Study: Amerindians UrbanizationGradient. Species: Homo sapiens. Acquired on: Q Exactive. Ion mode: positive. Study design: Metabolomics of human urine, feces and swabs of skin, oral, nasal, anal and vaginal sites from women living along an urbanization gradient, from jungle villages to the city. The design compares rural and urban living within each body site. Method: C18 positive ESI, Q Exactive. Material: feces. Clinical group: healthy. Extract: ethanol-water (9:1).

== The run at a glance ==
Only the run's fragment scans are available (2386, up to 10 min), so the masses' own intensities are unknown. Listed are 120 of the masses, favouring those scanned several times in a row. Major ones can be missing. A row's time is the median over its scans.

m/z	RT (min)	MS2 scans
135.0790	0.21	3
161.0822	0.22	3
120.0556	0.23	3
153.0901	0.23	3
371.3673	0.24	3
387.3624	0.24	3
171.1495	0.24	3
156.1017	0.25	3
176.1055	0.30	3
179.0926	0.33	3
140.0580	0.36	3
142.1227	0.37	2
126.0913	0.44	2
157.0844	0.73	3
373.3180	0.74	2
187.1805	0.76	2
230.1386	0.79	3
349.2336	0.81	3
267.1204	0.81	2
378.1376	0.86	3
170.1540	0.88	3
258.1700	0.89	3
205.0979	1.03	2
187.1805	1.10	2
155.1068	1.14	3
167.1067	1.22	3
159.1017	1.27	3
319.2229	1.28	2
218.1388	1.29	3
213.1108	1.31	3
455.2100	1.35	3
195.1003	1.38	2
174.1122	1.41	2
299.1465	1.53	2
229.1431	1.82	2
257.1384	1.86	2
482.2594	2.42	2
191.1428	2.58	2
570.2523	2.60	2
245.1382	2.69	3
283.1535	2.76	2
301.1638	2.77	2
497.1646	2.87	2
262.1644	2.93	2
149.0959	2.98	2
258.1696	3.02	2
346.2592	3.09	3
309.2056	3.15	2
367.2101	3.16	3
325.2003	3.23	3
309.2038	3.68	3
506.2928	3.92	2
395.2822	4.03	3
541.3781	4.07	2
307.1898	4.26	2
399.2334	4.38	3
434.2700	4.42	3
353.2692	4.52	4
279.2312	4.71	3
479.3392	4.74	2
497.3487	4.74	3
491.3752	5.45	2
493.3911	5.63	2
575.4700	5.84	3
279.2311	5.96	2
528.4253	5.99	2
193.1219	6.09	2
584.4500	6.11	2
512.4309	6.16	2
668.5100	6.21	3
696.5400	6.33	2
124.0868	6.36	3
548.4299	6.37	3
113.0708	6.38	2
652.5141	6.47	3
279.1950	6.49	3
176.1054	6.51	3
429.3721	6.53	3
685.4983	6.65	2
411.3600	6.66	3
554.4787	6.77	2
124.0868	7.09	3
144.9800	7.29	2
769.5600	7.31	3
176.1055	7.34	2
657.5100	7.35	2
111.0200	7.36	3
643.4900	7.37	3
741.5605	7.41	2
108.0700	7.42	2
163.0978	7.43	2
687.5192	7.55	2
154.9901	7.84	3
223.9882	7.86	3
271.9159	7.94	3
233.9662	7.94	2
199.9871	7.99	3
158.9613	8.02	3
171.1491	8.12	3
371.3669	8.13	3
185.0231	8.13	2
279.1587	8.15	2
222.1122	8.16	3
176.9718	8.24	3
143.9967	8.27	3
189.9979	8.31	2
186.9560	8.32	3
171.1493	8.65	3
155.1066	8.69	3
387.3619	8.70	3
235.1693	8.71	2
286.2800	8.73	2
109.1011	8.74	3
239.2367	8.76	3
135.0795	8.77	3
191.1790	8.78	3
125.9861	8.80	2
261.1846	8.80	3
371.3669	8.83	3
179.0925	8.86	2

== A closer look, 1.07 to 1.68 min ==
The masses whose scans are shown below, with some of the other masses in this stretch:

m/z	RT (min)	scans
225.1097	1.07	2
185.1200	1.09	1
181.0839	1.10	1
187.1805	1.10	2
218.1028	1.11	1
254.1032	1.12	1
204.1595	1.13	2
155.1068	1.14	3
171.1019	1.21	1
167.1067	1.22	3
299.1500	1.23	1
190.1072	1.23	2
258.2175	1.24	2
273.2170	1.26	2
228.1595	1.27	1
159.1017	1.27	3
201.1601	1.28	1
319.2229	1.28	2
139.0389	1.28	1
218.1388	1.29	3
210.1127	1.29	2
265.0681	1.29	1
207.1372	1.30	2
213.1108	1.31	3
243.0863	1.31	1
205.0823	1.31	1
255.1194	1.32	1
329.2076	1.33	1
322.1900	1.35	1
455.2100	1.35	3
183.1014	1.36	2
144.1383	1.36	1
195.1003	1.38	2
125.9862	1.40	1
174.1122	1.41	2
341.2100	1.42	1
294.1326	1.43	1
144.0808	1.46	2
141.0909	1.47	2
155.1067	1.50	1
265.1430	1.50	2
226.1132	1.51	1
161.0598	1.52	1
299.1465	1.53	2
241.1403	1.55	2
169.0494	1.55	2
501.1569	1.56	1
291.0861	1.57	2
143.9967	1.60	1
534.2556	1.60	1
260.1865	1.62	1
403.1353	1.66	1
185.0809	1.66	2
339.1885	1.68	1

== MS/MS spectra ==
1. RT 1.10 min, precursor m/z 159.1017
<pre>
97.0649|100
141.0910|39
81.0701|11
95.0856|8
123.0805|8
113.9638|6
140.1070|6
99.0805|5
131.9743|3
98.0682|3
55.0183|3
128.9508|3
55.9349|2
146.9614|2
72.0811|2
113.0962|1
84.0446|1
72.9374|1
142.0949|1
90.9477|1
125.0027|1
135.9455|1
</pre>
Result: C8H15O3+; most likely C8H14O3 as [M+H]+. No structure assigned. Estimated probability 0.94.
Annotated peaks: 141.0910 = C8H13O2+ loss of H2O; 99.0805 = C6H11O+ loss of C2H4O2; 97.0649 = C6H9O+ loss of C2H6O2; 95.0856 = C7H11+ loss of CH2O2 + H2O; 81.0701 = C6H9+ loss of C2H6O3

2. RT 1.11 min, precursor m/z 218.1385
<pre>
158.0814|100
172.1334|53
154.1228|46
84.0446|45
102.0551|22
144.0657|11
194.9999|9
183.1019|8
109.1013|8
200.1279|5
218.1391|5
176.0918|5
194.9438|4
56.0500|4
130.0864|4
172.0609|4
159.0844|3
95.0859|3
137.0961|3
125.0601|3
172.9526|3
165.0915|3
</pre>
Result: Composition C10H20NO4+; not identified further. Estimated probability 1.00.
Annotated peaks: 218.1391 = precursor; 200.1279 = C10H18NO3+ loss of H2O; 183.1019 = C10H15O3+ loss of H2O + NH3; 176.0918 = C7H14NO4+ loss of C3H6; 172.1334 = C9H18NO2+ loss of CH2O2; 158.0814 = C7H12NO3+ loss of C3H8O; 154.1228 = C9H16NO+ loss of CH2O2 + H2O; 144.0657 = C6H10NO3+ loss of C4H10O; 109.1013 = C8H13+; 102.0551 = C4H8NO2+; 84.0446 = C4H6NO+

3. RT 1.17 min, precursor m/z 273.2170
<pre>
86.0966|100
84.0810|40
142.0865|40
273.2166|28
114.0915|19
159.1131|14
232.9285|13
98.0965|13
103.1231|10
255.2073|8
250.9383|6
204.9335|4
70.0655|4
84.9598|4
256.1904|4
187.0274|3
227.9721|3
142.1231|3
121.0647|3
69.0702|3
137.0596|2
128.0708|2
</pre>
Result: C14H29N2O3+; most likely C14H28N2O3 as [M+H]+. No structure assigned. Estimated probability 0.86.
Annotated peaks: 273.2166 = precursor; 255.2073 = C14H27N2O2+ loss of H2O; 159.1131 = C7H15N2O2+; 142.0865 = C7H12NO2+; 114.0915 = C6H12NO+; 103.1231 = C5H15N2+; 98.0965 = C6H12N+; 86.0966 = C5H12N+; 84.0810 = C5H10N+; 70.0655 = C4H8N+

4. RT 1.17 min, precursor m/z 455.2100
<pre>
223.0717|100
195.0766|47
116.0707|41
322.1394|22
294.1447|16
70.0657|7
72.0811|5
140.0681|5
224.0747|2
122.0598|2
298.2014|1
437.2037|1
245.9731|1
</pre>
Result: Small ions: 116.0707 C5H10NO2+, 70.0657 C4H8N+.

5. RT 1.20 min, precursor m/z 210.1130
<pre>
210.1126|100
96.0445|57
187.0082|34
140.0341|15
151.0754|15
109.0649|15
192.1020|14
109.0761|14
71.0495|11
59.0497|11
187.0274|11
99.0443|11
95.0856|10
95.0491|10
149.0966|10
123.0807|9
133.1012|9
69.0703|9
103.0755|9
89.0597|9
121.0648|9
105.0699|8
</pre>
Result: Composition C11H16NO3+; not identified further. Estimated probability 0.99.
Annotated peaks: 210.1126 = precursor; 192.1020 = C11H14NO2+ loss of H2O; 151.0754 = C9H11O2+ loss of C2H5NO; 149.0966 = C10H13O+ loss of CH3NO2; 140.0341 = C6H6NO3+ loss of C5H10; 121.0648 = C8H9O+ loss of C3H7NO2; 109.0649 = C7H9O+; 105.0699 = C8H9+; 103.0755 = C5H11O2+; 99.0443 = C5H7O2+; 96.0445 = C5H6NO+; 95.0856 = C7H11+; 95.0491 = C6H7O+; 71.0495 = C4H7O+; 69.0703 = C5H9+; 59.0497 = C3H7O+
Chance of each structure for C11H15NO3 [M+H]+: CN1C(=O)C2(C)C3CCC(O3)C2(C)C1=O 0.11; CC12C(=O)C(N)C(=O)C1(C)C1CCC2O1 0.04; none of these 0.85

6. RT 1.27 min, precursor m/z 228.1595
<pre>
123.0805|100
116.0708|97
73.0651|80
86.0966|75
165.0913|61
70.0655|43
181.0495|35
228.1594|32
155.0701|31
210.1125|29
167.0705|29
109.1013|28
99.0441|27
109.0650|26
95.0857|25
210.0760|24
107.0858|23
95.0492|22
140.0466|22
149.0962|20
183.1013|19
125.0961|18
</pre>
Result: Composition C12H22NO3+; not identified further. Estimated probability 1.00.
Annotated peaks: 228.1594 = precursor; 183.1013 = C10H15O3+ loss of C2H7N; 165.0913 = C10H13O2+; 155.0701 = C8H11O3+ loss of C4H11N; 149.0962 = C10H13O+; 140.0466 = C7H8O3+•; 109.1013 = C8H13+; 109.0650 = C7H9O+; 107.0858 = C8H11+; 99.0441 = C5H7O2+; 95.0857 = C7H11+; 95.0492 = C6H7O+; 73.0651 = C4H9O+

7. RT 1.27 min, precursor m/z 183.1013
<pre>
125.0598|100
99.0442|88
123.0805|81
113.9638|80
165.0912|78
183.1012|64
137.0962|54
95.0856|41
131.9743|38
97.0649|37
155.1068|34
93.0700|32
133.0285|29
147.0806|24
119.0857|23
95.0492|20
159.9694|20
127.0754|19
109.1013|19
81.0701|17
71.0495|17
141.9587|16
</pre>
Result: Composition C10H15O3+; not identified further. Estimated probability 1.00.
Annotated peaks: 183.1012 = precursor; 165.0912 = C10H13O2+ loss of H2O; 155.1068 = C9H15O2+ loss of CO; 147.0806 = C10H11O+ loss of 2 H2O; 137.0962 = C9H13O+ loss of CH2O2; 127.0754 = C7H11O2+ loss of C3H4O; 125.0598 = C7H9O2+ loss of C3H6O; 119.0857 = C9H11+ loss of CH2O2 + H2O; 109.1013 = C8H13+ loss of C2H2O3; 99.0442 = C5H7O2+ loss of C5H8O; 97.0649 = C6H9O+ loss of C4H6O2; 95.0856 = C7H11+ loss of C3H4O3; 95.0492 = C6H7O+ loss of C4H8O2; 93.0700 = C7H9+ loss of C3H6O3; 81.0701 = C6H9+; 71.0495 = C4H7O+

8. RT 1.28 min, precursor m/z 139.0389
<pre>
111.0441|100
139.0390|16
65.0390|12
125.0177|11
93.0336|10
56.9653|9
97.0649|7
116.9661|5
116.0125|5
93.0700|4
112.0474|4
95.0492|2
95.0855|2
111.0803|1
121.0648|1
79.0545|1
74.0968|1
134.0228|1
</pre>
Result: C7H7O3+; most likely C7H6O3 as [M+H]+. No structure assigned. Estimated probability 0.94.
Annotated peaks: 139.0390 = precursor; 111.0441 = C6H7O2+ loss of CO; 93.0336 = C6H5O+ loss of CH2O2; 65.0390 = C5H5+ loss of C2H2O3
Chance of each structure for C7H6O3 [M+H]+: 3,4-Dihydroxybenzaldehyde, O=Cc1ccc(O)c(O)c1 0.18; 3,5-Dihydroxybenzaldehyde, O=Cc1cc(O)cc(O)c1 0.07; 2,3-Dihydroxybenzaldehyde, O=Cc1cccc(O)c1O 0.05; 2,5-Dihydroxybenzaldehyde, O=Cc1cc(O)ccc1O 0.03; none of these 0.67

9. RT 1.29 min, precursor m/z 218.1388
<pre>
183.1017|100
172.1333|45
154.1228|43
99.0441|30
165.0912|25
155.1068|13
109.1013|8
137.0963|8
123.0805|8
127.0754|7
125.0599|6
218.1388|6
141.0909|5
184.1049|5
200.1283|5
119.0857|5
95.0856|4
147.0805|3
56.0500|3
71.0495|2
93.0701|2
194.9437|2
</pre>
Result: Composition C10H20NO4+; not identified further. Estimated probability 1.00.
Annotated peaks: 218.1388 = precursor; 200.1283 = C10H18NO3+ loss of H2O; 183.1017 = C10H15O3+ loss of H2O + NH3; 172.1333 = C9H18NO2+ loss of CH2O2; 165.0912 = C10H13O2+ loss of 2 H2O + NH3; 155.1068 = C9H15O2+ loss of CH5NO2; 154.1228 = C9H16NO+ loss of CH2O2 + H2O; 141.0909 = C8H13O2+ loss of C2H7NO2; 137.0963 = C9H13O+; 127.0754 = C7H11O2+ loss of C3H9NO2; 125.0599 = C7H9O2+; 119.0857 = C9H11+; 109.1013 = C8H13+; 99.0441 = C5H7O2+; 95.0856 = C7H11+

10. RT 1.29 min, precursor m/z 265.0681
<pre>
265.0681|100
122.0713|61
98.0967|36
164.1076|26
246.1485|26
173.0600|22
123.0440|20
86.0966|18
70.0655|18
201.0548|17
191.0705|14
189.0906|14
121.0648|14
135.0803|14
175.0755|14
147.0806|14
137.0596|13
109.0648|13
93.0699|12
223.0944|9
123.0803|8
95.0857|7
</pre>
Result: Small ions: 95.0857 C7H11+, 93.0699 C7H9+, 86.0966 C5H12N+, 70.0655 C4H8N+. Possible markers: 86.0966 (leucine or isoleucine immonium), 70.0655 (proline immonium).

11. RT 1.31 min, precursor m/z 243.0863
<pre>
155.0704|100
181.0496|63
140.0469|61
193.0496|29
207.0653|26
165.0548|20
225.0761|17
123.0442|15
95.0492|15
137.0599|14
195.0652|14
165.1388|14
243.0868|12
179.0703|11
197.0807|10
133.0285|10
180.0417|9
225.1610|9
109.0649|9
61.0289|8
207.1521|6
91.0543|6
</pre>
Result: C11H15O6+; most likely C11H14O6 as [M+H]+. No structure assigned. Estimated probability 0.98.
Annotated peaks: 243.0868 = precursor; 225.0761 = C11H13O5+ loss of H2O; 207.0653 = C11H11O4+ loss of 2 H2O; 197.0807 = C10H13O4+ loss of CH2O2; 195.0652 = C10H11O4+ loss of CH4O2; 193.0496 = C10H9O4+; 181.0496 = C9H9O4+ loss of C2H6O2; 179.0703 = C10H11O3+ loss of CH2O2 + H2O; 165.0548 = C9H9O3+ loss of C2H6O3; 155.0704 = C8H11O3+ loss of C3H4O3; 140.0469 = C7H8O3+•; 137.0599 = C8H9O2+; 133.0285 = C8H5O2+; 123.0442 = C7H7O2+; 109.0649 = C7H9O+; 95.0492 = C6H7O+; 91.0543 = C7H7+; 61.0289 = C2H5O2+
Chance of each structure for C11H14O6 [M+H]+: 2,3-dihydroxy-1-(4-hydroxy-3,5-dimethoxyphenyl)propan-1-one, COc1cc(C(=O)C(O)CO)cc(OC)c1O 0.48; methyl 2-hydroxy-2-(4-hydroxy-3,5-dimethoxyphenyl)acetate, COC(=O)C(O)c1cc(OC)c(O)c(OC)c1 0.04; none of these 0.48

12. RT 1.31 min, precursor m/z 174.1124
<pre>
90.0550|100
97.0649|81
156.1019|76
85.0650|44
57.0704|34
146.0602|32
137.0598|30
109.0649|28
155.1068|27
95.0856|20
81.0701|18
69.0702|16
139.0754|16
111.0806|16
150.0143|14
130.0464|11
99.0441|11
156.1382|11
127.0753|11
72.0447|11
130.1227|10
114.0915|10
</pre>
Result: Composition C8H16NO3+; not identified further. Estimated probability 1.00. Likely class: Carboxylic acids and derivatives.
Annotated peaks: 156.1019 = C8H14NO2+ loss of H2O; 139.0754 = C8H11O2+ loss of H2O + NH3; 130.1227 = C7H16NO+ loss of CO2; 127.0753 = C7H11O2+ loss of CH5NO; 114.0915 = C6H12NO+ loss of C2H4O2; 111.0806 = C7H11O+ loss of CH5NO2; 109.0649 = C7H9O+; 99.0441 = C5H7O2+ loss of C3H9NO; 97.0649 = C6H9O+ loss of C2H7NO2; 95.0856 = C7H11+ loss of CH5NO3; 90.0550 = C3H8NO2+ loss of C5H8O; 85.0650 = C5H9O+ loss of C3H7NO2; 81.0701 = C6H9+ loss of C2H7NO3; 72.0447 = C3H6NO+; 69.0702 = C5H9+; 57.0704 = C4H9+

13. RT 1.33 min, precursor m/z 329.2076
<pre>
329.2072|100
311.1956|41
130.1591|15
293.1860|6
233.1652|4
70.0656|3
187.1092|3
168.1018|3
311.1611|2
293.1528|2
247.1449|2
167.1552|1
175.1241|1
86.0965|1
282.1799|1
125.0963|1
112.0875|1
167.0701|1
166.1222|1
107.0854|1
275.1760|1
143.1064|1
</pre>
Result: Tentative composition C16H29N2O5+. This scan alone may not settle the call. Estimated probability 0.74.
Annotated peaks: 329.2072 = precursor; 311.1956 = C16H27N2O4+ loss of H2O; 293.1860 = C16H25N2O3+ loss of 2 H2O; 233.1652 = C14H21N2O+; 168.1018 = C9H14NO2+; 130.1591 = C8H20N+; 70.0656 = C4H8N+

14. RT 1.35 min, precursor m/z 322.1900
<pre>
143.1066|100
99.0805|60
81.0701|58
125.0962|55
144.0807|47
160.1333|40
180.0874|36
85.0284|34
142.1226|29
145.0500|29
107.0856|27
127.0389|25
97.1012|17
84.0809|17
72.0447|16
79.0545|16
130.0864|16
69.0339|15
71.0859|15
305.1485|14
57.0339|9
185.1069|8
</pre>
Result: Small ions: 144.0807 C10H10N+, 107.0856 C8H11+, 97.1012 C7H13+, 85.0284 C4H5O2+, 84.0809 C5H10N+, 81.0701 C6H9+, 79.0545 C6H7+, 72.0447 C3H6NO+, 71.0859 C5H11+, 69.0339 C4H5O+, 57.0339 C3H5O+. Possible markers: 84.0809 (lysine or pipecolate immonium).

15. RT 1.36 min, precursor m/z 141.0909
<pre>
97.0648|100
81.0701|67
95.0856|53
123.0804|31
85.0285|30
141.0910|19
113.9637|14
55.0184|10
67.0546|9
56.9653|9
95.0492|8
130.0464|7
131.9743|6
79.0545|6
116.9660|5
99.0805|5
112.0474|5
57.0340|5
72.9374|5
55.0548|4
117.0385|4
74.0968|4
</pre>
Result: Composition C8H13O2+; not identified further. Estimated probability 1.00.
Annotated peaks: 141.0910 = precursor; 99.0805 = C6H11O+ loss of C2H2O; 97.0648 = C6H9O+ loss of C2H4O; 95.0856 = C7H11+ loss of CH2O2; 95.0492 = C6H7O+ loss of C2H6O; 85.0285 = C4H5O2+ loss of C4H8; 81.0701 = C6H9+ loss of C2H4O2; 79.0545 = C6H7+ loss of C2H6O2; 67.0546 = C5H7+ loss of C3H6O2; 57.0340 = C3H5O+ loss of C5H8O; 55.0548 = C4H7+ loss of C4H6O2; 55.0184 = C3H3O+ loss of C5H10O

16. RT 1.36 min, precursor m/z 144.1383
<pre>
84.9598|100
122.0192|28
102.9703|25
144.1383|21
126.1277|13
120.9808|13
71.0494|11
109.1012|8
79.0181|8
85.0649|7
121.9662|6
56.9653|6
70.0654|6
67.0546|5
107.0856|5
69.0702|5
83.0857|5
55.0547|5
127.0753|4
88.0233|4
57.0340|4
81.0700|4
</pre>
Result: C8H18NO+; most likely C8H17NO as [M+H]+. No structure assigned. Much of the strong signal is not assigned to this ion.

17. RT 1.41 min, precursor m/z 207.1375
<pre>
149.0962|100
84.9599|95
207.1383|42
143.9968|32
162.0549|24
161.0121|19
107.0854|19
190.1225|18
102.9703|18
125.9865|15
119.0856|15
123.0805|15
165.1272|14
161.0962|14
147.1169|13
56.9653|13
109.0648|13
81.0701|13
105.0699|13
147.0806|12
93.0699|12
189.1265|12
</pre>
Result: Composition C13H19O2+; not identified further. Estimated probability 1.00.
Annotated peaks: 207.1383 = precursor; 189.1265 = C13H17O+ loss of H2O; 165.1272 = C11H17O+ loss of C2H2O; 161.0962 = C11H13O+ loss of C2H6O; 149.0962 = C10H13O+ loss of C3H6O; 147.0806 = C10H11O+ loss of C3H8O; 119.0856 = C9H11+ loss of C4H8O2; 109.0648 = C7H9O+ loss of C6H10O; 107.0854 = C8H11+; 105.0699 = C8H9+; 93.0699 = C7H9+; 81.0701 = C6H9+

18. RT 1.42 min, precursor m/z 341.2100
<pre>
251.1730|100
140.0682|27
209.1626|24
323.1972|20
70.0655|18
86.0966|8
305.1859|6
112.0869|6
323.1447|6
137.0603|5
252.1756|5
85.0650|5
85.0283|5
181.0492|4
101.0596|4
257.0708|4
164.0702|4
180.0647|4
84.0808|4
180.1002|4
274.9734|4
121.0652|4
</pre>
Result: Small ions: 86.0966 C5H12N+, 70.0655 C4H8N+. Possible markers: 70.0655 (proline immonium).

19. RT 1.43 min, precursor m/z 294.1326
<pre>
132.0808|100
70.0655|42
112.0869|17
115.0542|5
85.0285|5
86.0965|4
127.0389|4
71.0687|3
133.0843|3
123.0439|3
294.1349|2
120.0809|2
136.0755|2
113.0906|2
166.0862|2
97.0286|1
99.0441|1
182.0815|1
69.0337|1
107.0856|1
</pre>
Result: C15H20NO5+; most likely C15H19NO5 as [M+H]+. No structure assigned. Estimated probability 0.70.
Annotated peaks: 294.1349 = precursor; 132.0808 = C9H10N+; 115.0542 = C9H7+; 86.0965 = C5H12N+; 85.0285 = C4H5O2+; 70.0655 = C4H8N+

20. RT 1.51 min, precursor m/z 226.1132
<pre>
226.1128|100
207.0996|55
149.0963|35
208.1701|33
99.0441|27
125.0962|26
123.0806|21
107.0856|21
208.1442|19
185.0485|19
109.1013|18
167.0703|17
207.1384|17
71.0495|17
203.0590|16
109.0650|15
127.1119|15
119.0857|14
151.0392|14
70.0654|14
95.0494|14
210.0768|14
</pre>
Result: No annotation.

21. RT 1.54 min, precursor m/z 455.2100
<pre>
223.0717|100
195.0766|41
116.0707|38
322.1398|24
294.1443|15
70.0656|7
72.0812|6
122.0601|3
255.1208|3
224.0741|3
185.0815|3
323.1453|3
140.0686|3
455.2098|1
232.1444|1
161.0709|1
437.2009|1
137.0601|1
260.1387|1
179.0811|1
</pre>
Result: Small ions: 116.0707 C5H10NO2+, 72.0812 C4H10N+, 70.0656 C4H8N+.

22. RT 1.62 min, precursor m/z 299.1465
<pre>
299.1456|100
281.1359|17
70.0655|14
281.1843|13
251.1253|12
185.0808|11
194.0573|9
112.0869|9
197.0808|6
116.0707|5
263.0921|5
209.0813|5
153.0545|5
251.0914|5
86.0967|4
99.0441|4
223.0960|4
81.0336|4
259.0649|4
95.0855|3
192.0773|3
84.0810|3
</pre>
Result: Losses from the precursor: H2O to 281.1359. Small ions: 116.0707 C5H10NO2+, 95.0855 C7H11+, 86.0967 C5H12N+, 84.0810 C5H10N+, 70.0655 C4H8N+. Possible markers: 86.0967 (leucine or isoleucine immonium), 84.0810 (lysine or pipecolate immonium), 70.0655 (proline immonium).

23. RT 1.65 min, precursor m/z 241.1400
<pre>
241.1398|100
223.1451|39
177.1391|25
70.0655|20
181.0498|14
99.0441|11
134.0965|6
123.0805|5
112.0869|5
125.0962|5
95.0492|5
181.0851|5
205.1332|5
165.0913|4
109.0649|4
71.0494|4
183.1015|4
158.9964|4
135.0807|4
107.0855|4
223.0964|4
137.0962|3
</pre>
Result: Not annotated.

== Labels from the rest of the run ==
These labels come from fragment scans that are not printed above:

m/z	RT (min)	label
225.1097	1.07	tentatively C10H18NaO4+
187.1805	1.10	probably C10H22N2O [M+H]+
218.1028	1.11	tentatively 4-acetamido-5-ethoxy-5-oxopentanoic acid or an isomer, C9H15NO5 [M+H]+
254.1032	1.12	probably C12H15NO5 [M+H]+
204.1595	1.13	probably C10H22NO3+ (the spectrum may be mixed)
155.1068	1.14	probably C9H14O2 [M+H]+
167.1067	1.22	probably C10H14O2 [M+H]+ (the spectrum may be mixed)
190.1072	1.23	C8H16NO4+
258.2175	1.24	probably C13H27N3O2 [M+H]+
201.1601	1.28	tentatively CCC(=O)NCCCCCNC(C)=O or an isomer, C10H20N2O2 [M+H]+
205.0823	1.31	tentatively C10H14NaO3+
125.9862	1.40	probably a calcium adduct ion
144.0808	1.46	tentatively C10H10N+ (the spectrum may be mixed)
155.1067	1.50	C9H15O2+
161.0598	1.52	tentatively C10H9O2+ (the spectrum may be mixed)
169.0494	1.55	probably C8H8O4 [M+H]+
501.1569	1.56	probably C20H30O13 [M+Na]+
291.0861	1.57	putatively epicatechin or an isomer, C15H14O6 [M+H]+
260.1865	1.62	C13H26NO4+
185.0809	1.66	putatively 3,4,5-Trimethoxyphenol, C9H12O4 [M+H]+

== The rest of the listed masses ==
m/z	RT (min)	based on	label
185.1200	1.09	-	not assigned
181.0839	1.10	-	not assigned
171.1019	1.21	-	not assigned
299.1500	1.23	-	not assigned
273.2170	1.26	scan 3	probably C14H28N2O3 [M+H]+
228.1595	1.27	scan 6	C12H22NO3+
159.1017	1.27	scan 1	probably C8H14O3 [M+H]+
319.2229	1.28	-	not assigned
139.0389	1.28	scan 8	probably C7H6O3 [M+H]+
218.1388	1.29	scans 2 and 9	C10H20NO4+
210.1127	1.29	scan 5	C11H16NO3+
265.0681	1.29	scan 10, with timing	probably [M+Na]+ of the molecule that gives 243.0863 (C11H14O6)
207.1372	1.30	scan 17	C13H19O2+
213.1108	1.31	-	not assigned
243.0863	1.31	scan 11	probably C11H14O6 [M+H]+
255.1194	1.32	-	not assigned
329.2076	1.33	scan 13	tentatively C16H29N2O5+
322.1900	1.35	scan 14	not assigned
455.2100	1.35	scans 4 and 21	not assigned
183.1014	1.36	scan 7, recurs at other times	C10H15O3+ (perhaps background, or a peak's tail)
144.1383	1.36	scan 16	probably C8H17NO [M+H]+ (the spectrum may be mixed)
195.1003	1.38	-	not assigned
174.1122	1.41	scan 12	C8H16NO3+
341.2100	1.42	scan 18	not assigned
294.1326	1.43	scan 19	probably C15H19NO5 [M+H]+
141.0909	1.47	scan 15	C8H13O2+
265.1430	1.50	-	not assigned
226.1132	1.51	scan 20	not assigned
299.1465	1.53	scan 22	not assigned
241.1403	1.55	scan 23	not assigned
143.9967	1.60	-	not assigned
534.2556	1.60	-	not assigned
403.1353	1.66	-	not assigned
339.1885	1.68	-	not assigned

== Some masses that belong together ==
- At 1.31 min, 2 masses probably come from one molecule, C11H14O6: 243.0863 [M+H]+ and 265.0681 [M+Na]+.